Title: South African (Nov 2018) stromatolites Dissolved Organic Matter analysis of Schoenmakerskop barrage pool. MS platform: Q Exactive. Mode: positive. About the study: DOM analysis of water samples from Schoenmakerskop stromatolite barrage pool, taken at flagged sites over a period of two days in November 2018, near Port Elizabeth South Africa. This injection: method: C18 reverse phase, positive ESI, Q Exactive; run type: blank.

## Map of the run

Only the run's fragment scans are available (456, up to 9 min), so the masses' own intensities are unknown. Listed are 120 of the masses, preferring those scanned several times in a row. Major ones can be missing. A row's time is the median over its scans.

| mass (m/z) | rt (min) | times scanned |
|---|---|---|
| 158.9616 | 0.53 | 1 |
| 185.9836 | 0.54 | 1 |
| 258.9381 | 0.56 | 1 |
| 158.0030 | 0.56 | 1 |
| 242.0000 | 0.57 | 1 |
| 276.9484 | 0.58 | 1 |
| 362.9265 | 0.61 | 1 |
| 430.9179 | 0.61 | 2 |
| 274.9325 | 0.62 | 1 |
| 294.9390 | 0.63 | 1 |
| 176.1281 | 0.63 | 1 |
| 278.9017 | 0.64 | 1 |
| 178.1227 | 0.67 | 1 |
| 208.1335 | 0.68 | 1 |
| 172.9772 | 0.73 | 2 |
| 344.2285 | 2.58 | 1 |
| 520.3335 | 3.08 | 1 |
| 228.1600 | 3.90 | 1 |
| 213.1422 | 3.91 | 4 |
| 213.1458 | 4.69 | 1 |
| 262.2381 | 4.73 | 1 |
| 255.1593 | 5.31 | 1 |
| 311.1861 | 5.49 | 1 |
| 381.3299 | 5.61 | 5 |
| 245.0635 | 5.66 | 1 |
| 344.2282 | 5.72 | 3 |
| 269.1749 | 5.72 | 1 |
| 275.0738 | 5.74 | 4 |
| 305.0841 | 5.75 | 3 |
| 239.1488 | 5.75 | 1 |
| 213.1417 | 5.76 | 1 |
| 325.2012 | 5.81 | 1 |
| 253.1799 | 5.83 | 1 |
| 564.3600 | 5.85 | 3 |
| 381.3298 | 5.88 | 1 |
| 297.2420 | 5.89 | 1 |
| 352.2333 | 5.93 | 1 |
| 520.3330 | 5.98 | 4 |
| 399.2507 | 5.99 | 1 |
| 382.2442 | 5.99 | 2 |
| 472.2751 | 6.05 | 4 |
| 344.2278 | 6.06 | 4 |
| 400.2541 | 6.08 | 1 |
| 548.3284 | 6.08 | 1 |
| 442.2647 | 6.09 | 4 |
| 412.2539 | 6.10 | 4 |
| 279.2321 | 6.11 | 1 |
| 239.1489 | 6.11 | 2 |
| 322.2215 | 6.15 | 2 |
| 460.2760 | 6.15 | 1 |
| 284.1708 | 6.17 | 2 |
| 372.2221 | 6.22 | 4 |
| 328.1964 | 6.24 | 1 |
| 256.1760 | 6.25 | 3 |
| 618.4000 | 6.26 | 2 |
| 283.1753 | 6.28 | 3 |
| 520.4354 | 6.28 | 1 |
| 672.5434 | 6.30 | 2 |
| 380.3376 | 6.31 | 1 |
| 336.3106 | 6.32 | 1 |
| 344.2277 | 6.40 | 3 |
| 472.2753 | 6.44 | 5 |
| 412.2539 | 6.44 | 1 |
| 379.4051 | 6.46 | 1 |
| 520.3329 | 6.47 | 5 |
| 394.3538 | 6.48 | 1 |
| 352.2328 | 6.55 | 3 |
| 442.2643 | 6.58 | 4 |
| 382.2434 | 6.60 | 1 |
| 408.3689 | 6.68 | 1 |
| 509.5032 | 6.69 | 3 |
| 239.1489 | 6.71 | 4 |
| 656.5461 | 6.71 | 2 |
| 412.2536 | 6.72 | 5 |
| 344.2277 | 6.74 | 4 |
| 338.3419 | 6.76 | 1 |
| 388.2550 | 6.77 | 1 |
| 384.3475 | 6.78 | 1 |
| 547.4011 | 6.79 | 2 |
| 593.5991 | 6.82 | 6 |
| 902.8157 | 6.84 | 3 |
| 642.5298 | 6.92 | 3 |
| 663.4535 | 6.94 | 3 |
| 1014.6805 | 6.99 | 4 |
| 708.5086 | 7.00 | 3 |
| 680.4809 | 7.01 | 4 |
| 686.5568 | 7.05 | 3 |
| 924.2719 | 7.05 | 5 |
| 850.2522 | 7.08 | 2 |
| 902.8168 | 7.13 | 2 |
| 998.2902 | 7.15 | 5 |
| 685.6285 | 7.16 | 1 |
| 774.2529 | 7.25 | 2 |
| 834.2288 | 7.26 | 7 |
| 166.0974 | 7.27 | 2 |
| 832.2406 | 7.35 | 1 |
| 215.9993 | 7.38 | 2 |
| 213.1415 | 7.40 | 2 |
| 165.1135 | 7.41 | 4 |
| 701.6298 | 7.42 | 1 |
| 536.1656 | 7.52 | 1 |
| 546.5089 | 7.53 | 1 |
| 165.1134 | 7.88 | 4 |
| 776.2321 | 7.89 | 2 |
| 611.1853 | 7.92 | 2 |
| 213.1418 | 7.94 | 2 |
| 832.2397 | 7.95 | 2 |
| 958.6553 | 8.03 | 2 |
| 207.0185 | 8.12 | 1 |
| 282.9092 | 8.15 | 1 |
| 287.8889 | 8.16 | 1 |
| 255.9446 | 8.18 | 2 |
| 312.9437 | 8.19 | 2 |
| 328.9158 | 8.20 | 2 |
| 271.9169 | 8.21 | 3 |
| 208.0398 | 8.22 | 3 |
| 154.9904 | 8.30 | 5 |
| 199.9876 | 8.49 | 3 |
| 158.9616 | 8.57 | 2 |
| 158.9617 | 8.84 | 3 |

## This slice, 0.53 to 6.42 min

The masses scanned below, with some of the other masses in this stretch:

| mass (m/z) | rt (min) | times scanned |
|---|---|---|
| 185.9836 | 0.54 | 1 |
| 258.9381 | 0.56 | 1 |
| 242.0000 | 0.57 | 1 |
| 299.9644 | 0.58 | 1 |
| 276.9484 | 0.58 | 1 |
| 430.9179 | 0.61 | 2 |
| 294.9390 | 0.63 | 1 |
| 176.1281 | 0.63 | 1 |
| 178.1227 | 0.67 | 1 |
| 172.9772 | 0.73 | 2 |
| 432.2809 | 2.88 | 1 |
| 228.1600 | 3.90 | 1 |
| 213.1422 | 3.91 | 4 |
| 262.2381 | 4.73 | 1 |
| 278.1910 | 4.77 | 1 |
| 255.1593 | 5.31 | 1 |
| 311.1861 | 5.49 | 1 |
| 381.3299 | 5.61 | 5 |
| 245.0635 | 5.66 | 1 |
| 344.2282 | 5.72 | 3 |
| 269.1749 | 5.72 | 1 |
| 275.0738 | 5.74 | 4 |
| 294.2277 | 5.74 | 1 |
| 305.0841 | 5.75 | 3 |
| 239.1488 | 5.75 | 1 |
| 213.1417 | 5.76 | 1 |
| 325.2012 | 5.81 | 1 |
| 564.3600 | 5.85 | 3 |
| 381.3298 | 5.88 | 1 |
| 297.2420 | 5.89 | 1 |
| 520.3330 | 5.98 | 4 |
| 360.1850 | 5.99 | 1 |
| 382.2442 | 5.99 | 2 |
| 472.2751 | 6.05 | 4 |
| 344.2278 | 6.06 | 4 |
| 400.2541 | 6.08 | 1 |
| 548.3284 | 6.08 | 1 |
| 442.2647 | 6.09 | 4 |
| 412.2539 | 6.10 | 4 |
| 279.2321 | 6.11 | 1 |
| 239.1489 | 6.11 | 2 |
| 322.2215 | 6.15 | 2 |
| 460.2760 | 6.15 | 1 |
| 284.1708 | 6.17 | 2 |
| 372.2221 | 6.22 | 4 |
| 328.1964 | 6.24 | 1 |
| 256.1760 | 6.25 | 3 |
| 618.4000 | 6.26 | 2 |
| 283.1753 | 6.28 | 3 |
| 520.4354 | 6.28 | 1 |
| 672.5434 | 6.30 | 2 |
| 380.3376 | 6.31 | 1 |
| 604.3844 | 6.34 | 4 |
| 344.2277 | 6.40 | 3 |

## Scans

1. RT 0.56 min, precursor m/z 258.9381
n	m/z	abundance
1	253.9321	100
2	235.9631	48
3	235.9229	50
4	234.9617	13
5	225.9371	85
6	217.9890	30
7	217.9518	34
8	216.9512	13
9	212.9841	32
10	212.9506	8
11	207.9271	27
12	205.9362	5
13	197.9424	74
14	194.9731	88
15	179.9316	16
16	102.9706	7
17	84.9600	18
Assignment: Reads as inorganic or metal-containing ion. (p = 0.80)

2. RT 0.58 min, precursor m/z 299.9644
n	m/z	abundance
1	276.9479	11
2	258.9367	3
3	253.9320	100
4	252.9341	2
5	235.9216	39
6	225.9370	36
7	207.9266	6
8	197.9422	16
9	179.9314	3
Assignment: Reads as inorganic or metal-containing ion. (p = 0.80)

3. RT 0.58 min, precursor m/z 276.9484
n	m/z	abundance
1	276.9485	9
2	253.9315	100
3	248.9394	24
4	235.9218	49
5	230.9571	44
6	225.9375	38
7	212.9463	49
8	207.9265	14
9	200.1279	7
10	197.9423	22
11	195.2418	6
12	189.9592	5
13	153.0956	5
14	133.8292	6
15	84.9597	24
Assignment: Reads as inorganic or metal-containing ion. (p = 0.80)

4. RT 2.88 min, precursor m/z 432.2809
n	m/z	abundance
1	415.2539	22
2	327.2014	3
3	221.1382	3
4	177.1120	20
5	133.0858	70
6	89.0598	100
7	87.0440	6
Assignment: [M+NH4]+ of C18H38O10: Nonaethylene glycol, OCCOCCOCCOCCOCCOCCOCCOCCOCCO, or an isomer much like it. (p = 0.94). Likely class: Organooxygen compounds.
Fragment ions: 87.0440: C4H7O2+; 89.0598: C4H9O2+; 133.0858: C6H13O3+; 177.1120: C8H17O4+; 415.2539: C18H39O10+ loss of NH3
Candidates for C18H38O10 [M+NH4]+, with the chance of each: Nonaethylene glycol, OCCOCCOCCOCCOCCOCCOCCOCCOCCO, p=44%; none of these, p=56%

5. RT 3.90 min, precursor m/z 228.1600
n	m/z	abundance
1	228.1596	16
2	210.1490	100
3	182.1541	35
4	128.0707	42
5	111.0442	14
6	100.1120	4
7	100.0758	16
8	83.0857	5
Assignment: Likely formula C12H21NO3 ([M+H]+, ion C12H22NO3+). (p = 0.98). Likely class: Fatty Acyls.
Fragment ions: 83.0857: C6H11+; 100.0758: C5H10NO+; 111.0442: C6H7O2+; 128.0707: C6H10NO2+; 182.1541: C11H20NO+ loss of CH2O2; 210.1490: C12H20NO2+ loss of H2O; 228.1596: C12H22NO3+ precursor
Candidates for C12H21NO3 [M+H]+, with the chance of each: 6-(cyclohexylamino)-6-oxohexanoic acid, O=C(O)CCCCC(=O)NC1CCCCC1, p=24%; none of these, p=76%

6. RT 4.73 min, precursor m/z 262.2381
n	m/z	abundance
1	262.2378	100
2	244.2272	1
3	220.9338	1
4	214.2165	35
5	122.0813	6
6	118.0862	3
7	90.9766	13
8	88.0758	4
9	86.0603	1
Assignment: Best ion formula, uncertain: C14H32NO3+. (p = 0.69).
Fragment ions: 88.0758: C4H10NO+; 118.0862: C5H12NO2+; 122.0813: C4H12NO3+; 214.2165: C13H28NO+ loss of CH4O2; 262.2378: C14H32NO3+ precursor
Candidates for C14H32NO3 [M]+, with the chance of each: CCCCCCCCCC[N+](O)(CCO)CCO (in silico), p=14%; none of these, p=86%

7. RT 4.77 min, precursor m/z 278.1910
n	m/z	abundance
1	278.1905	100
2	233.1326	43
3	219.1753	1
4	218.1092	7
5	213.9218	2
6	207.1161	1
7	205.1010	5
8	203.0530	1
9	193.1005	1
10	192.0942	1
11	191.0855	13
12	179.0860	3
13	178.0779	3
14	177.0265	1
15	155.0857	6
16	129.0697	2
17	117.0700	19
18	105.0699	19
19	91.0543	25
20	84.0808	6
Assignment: Neutral formula C20H23N ([M+H]+); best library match Amitriptyline, SMILES CN(C)CCC=C1c2ccccc2CCc2ccccc21. Class: Benzenoids / Dibenzocycloheptenes.
Fragment ions: 84.0808: C5H10N+; 91.0543: C7H7+ benzyl/tropylium; 105.0699: C8H9+; 117.0700: C9H9+; 129.0697: C10H9+; 155.0857: C12H11+; 179.0860: C14H11+ loss of C6H13N; 191.0855: C15H11+ loss of C5H13N; 193.1005: C15H13+ loss of C5H11N; 205.1010: C16H13+ from *C=C1c2ccccc2CCc2ccccc21; 207.1161: C16H15+ from *C=C1c2ccccc2CCc2ccccc21; 218.1092: C17H14+•; 233.1326: C18H17+ loss of C2H7N; 278.1905: C20H24N+ precursor

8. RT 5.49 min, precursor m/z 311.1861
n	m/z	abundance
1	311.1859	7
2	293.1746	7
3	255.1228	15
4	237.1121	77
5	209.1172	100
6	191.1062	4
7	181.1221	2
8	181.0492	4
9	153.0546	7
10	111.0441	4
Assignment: Likely formula C17H26O5 ([M+H]+, ion C17H27O5+). (p = 0.83).
Fragment ions: 111.0441: C6H7O2+; 153.0546: C8H9O3+; 209.1172: C12H17O3+; 237.1121: C13H17O4+ loss of C4H10O; 255.1228: C13H19O5+ loss of C4H8; 293.1746: C17H25O4+ loss of H2O; 311.1859: C17H27O5+ precursor

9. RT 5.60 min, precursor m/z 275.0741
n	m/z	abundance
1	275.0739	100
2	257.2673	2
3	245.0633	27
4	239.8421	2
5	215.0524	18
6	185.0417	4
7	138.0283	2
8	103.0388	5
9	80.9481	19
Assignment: Best ion formula, uncertain: C9H16NaO8+. (p = 0.62).
Fragment ions: 103.0388: C4H7O3+; 185.0417: C6H10NaO5+ loss of C3H6O3; 215.0524: C7H12NaO6+ loss of C2H4O2; 245.0633: C8H14NaO7+ loss of CH2O; 275.0739: C9H16NaO8+ precursor
Candidates for C9H16O8 [M+Na]+, with the chance of each: acetyloxymethoxymethoxymethoxymethoxymethyl acetate, CC(=O)OCOCOCOCOCOC(C)=O, p=28%; none of these, p=72%

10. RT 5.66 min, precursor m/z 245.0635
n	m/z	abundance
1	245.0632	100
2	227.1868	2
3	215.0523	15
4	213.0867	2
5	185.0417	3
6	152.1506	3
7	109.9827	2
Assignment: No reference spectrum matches. Tentative formulas, best first: C14H13O2S+ 0.21. Neutral losses: CH2O to 215.0523, C2H4O2 to 185.0417.

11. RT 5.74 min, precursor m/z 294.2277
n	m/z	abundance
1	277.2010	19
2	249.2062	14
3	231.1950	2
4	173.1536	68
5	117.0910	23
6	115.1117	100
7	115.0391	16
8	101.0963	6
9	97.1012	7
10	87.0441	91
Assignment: Likely formula C14H28O5 ([M+NH4]+, ion C14H32NO5+). (p = 0.98).
Fragment ions: 87.0441: C4H7O2+; 97.1012: C7H13+; 101.0963: C6H13O+; 115.0391: C5H7O3+; 115.1117: C7H15O+; 117.0910: C6H13O2+; 173.1536: C10H21O2+; 249.2062: C13H29O4+ loss of CH3NO; 277.2010: C14H29O5+ loss of NH3
Candidates for C14H28O5 [M+NH4]+, with the chance of each: 2-[2-(2-butoxypropoxy)propoxy]propyl formate, CCCCOC(C)COC(C)COC(C)COC=O, p=9%; CCCCOCC(C)OCC(C)OCC(C)OC=O (in silico), p=7%; CCCCOCCCOCCCOCCCOC=O (in silico), p=3%; 2-[2-(2-butan-2-yloxypropoxy)propoxy]propyl formate, CCC(C)OC(C)COC(C)COC(C)COC=O, p=3%; none of these, p=78%

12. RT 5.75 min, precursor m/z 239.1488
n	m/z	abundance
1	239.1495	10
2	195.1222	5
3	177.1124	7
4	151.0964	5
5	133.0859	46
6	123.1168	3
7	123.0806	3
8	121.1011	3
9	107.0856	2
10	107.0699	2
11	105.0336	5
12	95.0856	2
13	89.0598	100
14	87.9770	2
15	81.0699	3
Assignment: Likely pentaethylene glycol, OCCOCCOCCOCCOCCO (C10H22O6, [M+H]+). (p = 0.88). Likely class: Organooxygen compounds.
Fragment ions: 89.0598: C4H9O2+ from *CCOCCO; 105.0336: C7H5O+; 133.0859: C6H13O3+ from *CCOCCOCCO; 151.0964: C6H15O4+ from *OCCOCCOCCO; 177.1124: C8H17O4+ from *CCOCCOCCOCCO; 195.1222: C8H19O5+ loss of C2H4O; 239.1495: C10H23O6+ precursor
Candidates for C10H22O6 [M+H]+, with the chance of each: pentaethylene glycol, OCCOCCOCCOCCOCCO, p=88%; none of these, p=12%

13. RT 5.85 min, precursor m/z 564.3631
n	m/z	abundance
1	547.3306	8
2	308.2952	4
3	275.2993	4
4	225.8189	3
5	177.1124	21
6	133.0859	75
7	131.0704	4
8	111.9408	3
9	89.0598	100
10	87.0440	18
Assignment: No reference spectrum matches. Tentative formulas, best first: C30H50N3O7+ 0.12. Small ions: 133.0859 C6H13O3+, 89.0598 C4H9O2+, 87.0440 C4H7O2+. Often a marker: 133.0859 (polyethylene glycol unit), 89.0598 (polyethylene glycol unit); isomers are possible.

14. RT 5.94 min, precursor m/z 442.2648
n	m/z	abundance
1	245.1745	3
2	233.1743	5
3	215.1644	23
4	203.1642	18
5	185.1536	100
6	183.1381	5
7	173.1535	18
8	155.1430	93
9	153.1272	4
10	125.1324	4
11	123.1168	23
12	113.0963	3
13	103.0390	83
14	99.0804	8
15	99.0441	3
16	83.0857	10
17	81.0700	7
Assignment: Likely formula C19H36O10 ([M+NH4]+, ion C19H40NO10+). (p = 0.86).
Fragment ions: 81.0700: C6H9+; 83.0857: C6H11+; 99.0804: C6H11O+; 103.0390: C4H7O3+; 123.1168: C9H15+; 125.1324: C9H17+; 155.1430: C10H19O+; 173.1535: C10H21O2+; 183.1381: C11H19O2+; 185.1536: C11H21O2+; 203.1642: C11H23O3+; 215.1644: C12H23O3+; 233.1743: C12H25O4+

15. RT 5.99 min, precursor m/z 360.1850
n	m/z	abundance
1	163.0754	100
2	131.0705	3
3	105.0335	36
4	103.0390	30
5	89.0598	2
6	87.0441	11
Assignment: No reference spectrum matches. Tentative formulas, best first: C17H30NO5S+ 0.31. Small ions: 103.0390 C4H7O3+, 87.0441 C4H7O2+.

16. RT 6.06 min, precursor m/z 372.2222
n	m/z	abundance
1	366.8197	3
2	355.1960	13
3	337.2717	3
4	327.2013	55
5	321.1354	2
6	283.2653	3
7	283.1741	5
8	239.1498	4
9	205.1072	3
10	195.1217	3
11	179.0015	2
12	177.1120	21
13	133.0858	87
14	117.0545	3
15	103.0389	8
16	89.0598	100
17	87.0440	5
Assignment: Likely formula C15H30O9 ([M+NH4]+, ion C15H34NO9+). (p = 0.95). Likely class: Carboxylic acids and derivatives.
Fragment ions: 87.0440: C4H7O2+; 89.0598: C4H9O2+; 103.0389: C4H7O3+; 133.0858: C6H13O3+; 177.1120: C8H17O4+; 283.1741: C12H27O7+ loss of C3H7NO2; 327.2013: C14H31O8+ loss of CH3NO; 355.1960: C15H31O9+ loss of NH3
Candidates for C15H30O9 [M+NH4]+, with the chance of each: O=C(O)CCOCCOCCOCCOCCOCCOCCO, p=25%; COC(=O)COCCOCCOCCOCCOCCOCCO, p=9%; none of these, p=66%

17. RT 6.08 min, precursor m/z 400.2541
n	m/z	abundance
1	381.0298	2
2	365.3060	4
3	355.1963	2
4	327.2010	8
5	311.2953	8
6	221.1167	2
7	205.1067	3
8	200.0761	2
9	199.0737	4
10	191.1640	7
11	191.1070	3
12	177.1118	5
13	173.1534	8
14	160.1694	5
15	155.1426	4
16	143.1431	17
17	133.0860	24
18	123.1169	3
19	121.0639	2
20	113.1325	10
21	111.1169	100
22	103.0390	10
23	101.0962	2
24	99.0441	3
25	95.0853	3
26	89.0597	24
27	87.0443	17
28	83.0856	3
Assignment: Ion formula C17H38NO9+; adduct and structure open. This ion alone may not settle the call. (p = 0.94).
Fragment ions: 87.0443: C4H7O2+; 89.0597: C4H9O2+; 103.0390: C4H7O3+; 111.1169: C8H15+; 113.1325: C8H17+; 133.0860: C6H13O3+; 143.1431: C9H19O+; 155.1426: C10H19O+; 160.1694: C9H22NO+; 173.1534: C10H21O2+; 177.1118: C8H17O4+; 191.1640: C10H23O3+; 327.2010: C14H31O8+ loss of C3H7NO

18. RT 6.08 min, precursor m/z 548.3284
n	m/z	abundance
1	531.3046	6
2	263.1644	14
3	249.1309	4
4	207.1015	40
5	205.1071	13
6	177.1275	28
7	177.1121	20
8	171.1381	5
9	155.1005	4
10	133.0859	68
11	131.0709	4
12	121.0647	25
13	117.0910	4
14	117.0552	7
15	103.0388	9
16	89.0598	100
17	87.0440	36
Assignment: Likely formula C23H46O13 ([M+NH4]+, ion C23H50NO13+). (p = 0.93). Likely class: Carboxylic acids and derivatives.
Fragment ions: 87.0440: C4H7O2+; 89.0598: C4H9O2+; 103.0388: C4H7O3+; 117.0552: C5H9O3+; 117.0910: C6H13O2+; 121.0647: C8H9O+; 133.0859: C6H13O3+; 171.1381: C10H19O2+; 177.1121: C8H17O4+; 177.1275: C12H17O+; 205.1071: C9H17O5+; 207.1015: C12H15O3+; 263.1644: C16H23O3+
Candidates for C23H46O13 [M+NH4]+, with the chance of each: O=C(O)CCOCCOCCOCCOCCOCCOCCOCCOCCOCCOCCO, p=20%; COC(=O)COCCOCCOCCOCCOCCOCCOCCOCCOCCOCCO, p=12%; O=COCCOCCOCCOCCOCCOCCOCCOCCOCCOCCOCCO (in silico), p=11%; none of these, p=57%

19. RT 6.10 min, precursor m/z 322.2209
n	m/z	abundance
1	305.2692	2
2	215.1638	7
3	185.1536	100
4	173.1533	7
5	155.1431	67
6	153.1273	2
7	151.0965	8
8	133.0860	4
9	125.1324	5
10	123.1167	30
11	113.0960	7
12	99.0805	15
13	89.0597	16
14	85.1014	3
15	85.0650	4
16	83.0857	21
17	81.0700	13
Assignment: Likely formula C15H28O6 ([M+NH4]+, ion C15H32NO6+). (p = 0.98).
Fragment ions: 81.0700: C6H9+; 83.0857: C6H11+; 89.0597: C4H9O2+; 99.0805: C6H11O+; 113.0960: C7H13O+; 123.1167: C9H15+; 125.1324: C9H17+; 151.0965: C6H15O4+; 155.1431: C10H19O+; 173.1533: C10H21O2+; 185.1536: C11H21O2+; 215.1638: C12H23O3+
Candidates for C15H28O6 [M+NH4]+, with the chance of each: 9-(acetyloxymethoxy)nonoxymethyl acetate, CC(=O)OCOCCCCCCCCCOCOC(C)=O, p=16%; none of these, p=84%

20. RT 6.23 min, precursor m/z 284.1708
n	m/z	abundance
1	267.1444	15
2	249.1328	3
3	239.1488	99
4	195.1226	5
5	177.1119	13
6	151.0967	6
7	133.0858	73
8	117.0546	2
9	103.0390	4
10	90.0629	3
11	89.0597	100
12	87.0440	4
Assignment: Likely formula C11H22O7 ([M+NH4]+, ion C11H26NO7+). (p = 0.99).
Fragment ions: 87.0440: C4H7O2+; 89.0597: C4H9O2+; 103.0390: C4H7O3+; 133.0858: C6H13O3+; 151.0967: C6H15O4+; 177.1119: C8H17O4+; 195.1226: C8H19O5+ loss of C3H7NO2; 239.1488: C10H23O6+ loss of CH3NO; 267.1444: C11H23O7+ loss of NH3
Candidates for C11H22O7 [M+NH4]+, with the chance of each: O=COCCOCCOCCOCCOCCO (in silico), p=21%; none of these, p=79%

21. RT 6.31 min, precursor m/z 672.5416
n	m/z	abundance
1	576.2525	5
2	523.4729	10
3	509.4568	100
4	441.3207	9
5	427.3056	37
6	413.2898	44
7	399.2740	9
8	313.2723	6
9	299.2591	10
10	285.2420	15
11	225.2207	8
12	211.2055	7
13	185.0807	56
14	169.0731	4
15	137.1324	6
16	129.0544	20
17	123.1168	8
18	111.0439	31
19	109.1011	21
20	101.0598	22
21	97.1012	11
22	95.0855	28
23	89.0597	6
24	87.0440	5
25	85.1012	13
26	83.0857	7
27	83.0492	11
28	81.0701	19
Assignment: Best ion formula, uncertain: C38H74NO8+. (p = 0.62).
Fragment ions: 81.0701: C6H9+; 83.0492: C5H7O+; 83.0857: C6H11+; 85.1012: C6H13+; 87.0440: C4H7O2+; 95.0855: C7H11+; 97.1012: C7H13+; 101.0598: C5H9O2+; 109.1011: C8H13+; 111.0439: C6H7O2+; 123.1168: C9H15+; 129.0544: C6H9O3+; 137.1324: C10H17+; 185.0807: C9H13O4+; 211.2055: C14H27O+; 225.2207: C15H29O+; 285.2420: C17H33O3+; 399.2740: C22H39O6+; 413.2898: C23H41O6+; 427.3056: C24H43O6+; 441.3207: C25H45O6+; 509.4568: C32H61O4+; 523.4729: C33H63O4+

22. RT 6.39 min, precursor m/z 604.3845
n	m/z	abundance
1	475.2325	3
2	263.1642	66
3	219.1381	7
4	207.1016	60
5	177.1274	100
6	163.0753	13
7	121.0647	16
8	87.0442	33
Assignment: Likely Cc1cc(CCC(=O)OCCOCCOCCOC(=O)CCc2cc(C)c(O)c(C(C)(C)C)c2)cc(C(C)(C)C)c1O (C34H50O8, [M+NH4]+). (p = 0.85). Likely class: Benzene and substituted derivatives.
Fragment ions: 87.0442: C4H7O2+; 121.0647: C8H9O+; 163.0753: C10H11O2+; 177.1274: C12H17O+ from *Cc1cc(C)c(O)c(C(C)(C)C)c1; 207.1016: C12H15O3+; 219.1381: C14H19O2+ from *C(=O)CCc1cc(C)c(O)c(C(C)(C)C)c1; 263.1642: C16H23O3+ from *CCOC(=O)CCc1cc(C)c(O)c(C(C)(C)C)c1
Candidates for C34H50O8 [M+NH4]+, with the chance of each: Cc1cc(CCC(=O)OCCOCCOCCOC(=O)CCc2cc(C)c(O)c(C(C)(C)C)c2)cc(C(C)(C)C)c1O, p=85%; none of these, p=15%

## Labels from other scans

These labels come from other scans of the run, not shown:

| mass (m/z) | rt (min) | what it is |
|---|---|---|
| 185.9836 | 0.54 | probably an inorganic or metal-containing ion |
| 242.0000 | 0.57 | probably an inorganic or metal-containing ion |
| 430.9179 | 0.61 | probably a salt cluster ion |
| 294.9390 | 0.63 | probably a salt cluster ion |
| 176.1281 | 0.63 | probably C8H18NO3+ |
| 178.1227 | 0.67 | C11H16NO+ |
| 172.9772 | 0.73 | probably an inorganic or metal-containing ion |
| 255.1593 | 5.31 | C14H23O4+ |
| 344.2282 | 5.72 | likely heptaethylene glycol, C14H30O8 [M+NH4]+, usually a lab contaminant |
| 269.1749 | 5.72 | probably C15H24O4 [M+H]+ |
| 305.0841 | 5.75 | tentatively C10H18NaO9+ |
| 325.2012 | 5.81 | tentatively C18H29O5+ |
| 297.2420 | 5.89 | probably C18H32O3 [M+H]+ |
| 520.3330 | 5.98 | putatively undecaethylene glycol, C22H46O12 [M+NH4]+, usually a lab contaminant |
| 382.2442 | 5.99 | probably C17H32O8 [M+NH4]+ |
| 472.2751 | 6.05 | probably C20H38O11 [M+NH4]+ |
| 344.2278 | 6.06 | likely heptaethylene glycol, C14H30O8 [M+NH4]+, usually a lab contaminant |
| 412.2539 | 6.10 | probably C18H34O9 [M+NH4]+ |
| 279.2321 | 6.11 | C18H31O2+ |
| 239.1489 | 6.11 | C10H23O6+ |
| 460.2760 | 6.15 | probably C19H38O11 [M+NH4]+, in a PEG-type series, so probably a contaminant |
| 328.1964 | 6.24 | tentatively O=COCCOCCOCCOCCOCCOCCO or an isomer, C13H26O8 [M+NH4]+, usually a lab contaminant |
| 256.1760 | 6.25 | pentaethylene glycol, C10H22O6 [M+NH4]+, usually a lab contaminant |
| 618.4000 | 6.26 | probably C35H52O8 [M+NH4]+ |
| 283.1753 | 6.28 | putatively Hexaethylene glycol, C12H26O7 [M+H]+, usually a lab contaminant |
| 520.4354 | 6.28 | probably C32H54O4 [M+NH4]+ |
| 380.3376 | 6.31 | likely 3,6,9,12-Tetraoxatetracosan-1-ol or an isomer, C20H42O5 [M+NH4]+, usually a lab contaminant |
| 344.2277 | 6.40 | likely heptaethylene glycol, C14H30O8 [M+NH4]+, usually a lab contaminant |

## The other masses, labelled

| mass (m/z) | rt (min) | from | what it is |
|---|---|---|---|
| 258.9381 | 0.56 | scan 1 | probably an inorganic or metal-containing ion |
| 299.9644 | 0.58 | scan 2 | probably an inorganic or metal-containing ion |
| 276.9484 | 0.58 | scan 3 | probably an inorganic or metal-containing ion |
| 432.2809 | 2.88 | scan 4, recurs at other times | Nonaethylene glycol or an isomer, C18H38O10 [M+NH4]+, usually a lab contaminant (perhaps background, or a peak's tail) |
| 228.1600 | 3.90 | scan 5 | probably C12H21NO3 [M+H]+ |
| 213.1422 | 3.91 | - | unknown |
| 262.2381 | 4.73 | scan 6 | tentatively C14H32NO3+ |
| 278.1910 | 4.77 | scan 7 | putatively Amitriptyline, C20H23N [M+H]+ |
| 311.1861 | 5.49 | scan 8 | probably C17H26O5 [M+H]+ |
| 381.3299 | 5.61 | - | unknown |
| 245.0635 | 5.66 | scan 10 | unknown |
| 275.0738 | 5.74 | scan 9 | tentatively C9H16NaO8+ |
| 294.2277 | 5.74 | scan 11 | probably C14H28O5 [M+NH4]+ |
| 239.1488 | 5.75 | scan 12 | likely pentaethylene glycol, C10H22O6 [M+H]+, usually a lab contaminant |
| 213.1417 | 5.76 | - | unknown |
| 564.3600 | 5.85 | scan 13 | unknown |
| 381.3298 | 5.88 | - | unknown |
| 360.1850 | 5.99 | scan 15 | unknown |
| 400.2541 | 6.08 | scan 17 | probably C17H38NO9+ |
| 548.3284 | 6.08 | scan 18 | probably C23H46O13 [M+NH4]+ |
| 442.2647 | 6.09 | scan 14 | probably C19H36O10 [M+NH4]+ |
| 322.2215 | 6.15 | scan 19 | probably C15H28O6 [M+NH4]+ |
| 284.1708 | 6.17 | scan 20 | probably C11H22O7 [M+NH4]+, in a PEG-type series, so probably a contaminant |
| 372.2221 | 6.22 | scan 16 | probably C15H30O9 [M+NH4]+, in a PEG-type series, so probably a contaminant |
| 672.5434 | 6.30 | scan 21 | tentatively C38H74NO8+ |
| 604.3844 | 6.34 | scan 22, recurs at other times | likely Cc1cc(CCC(=O)OCCOCCOCCOC(=O)CCc2cc(C)c(O)c(C(C)(C)C)c2)cc(C(C)(C)C)c1O, C34H50O8 [M+NH4]+, usually a lab contaminant (perhaps background, or a peak's tail) |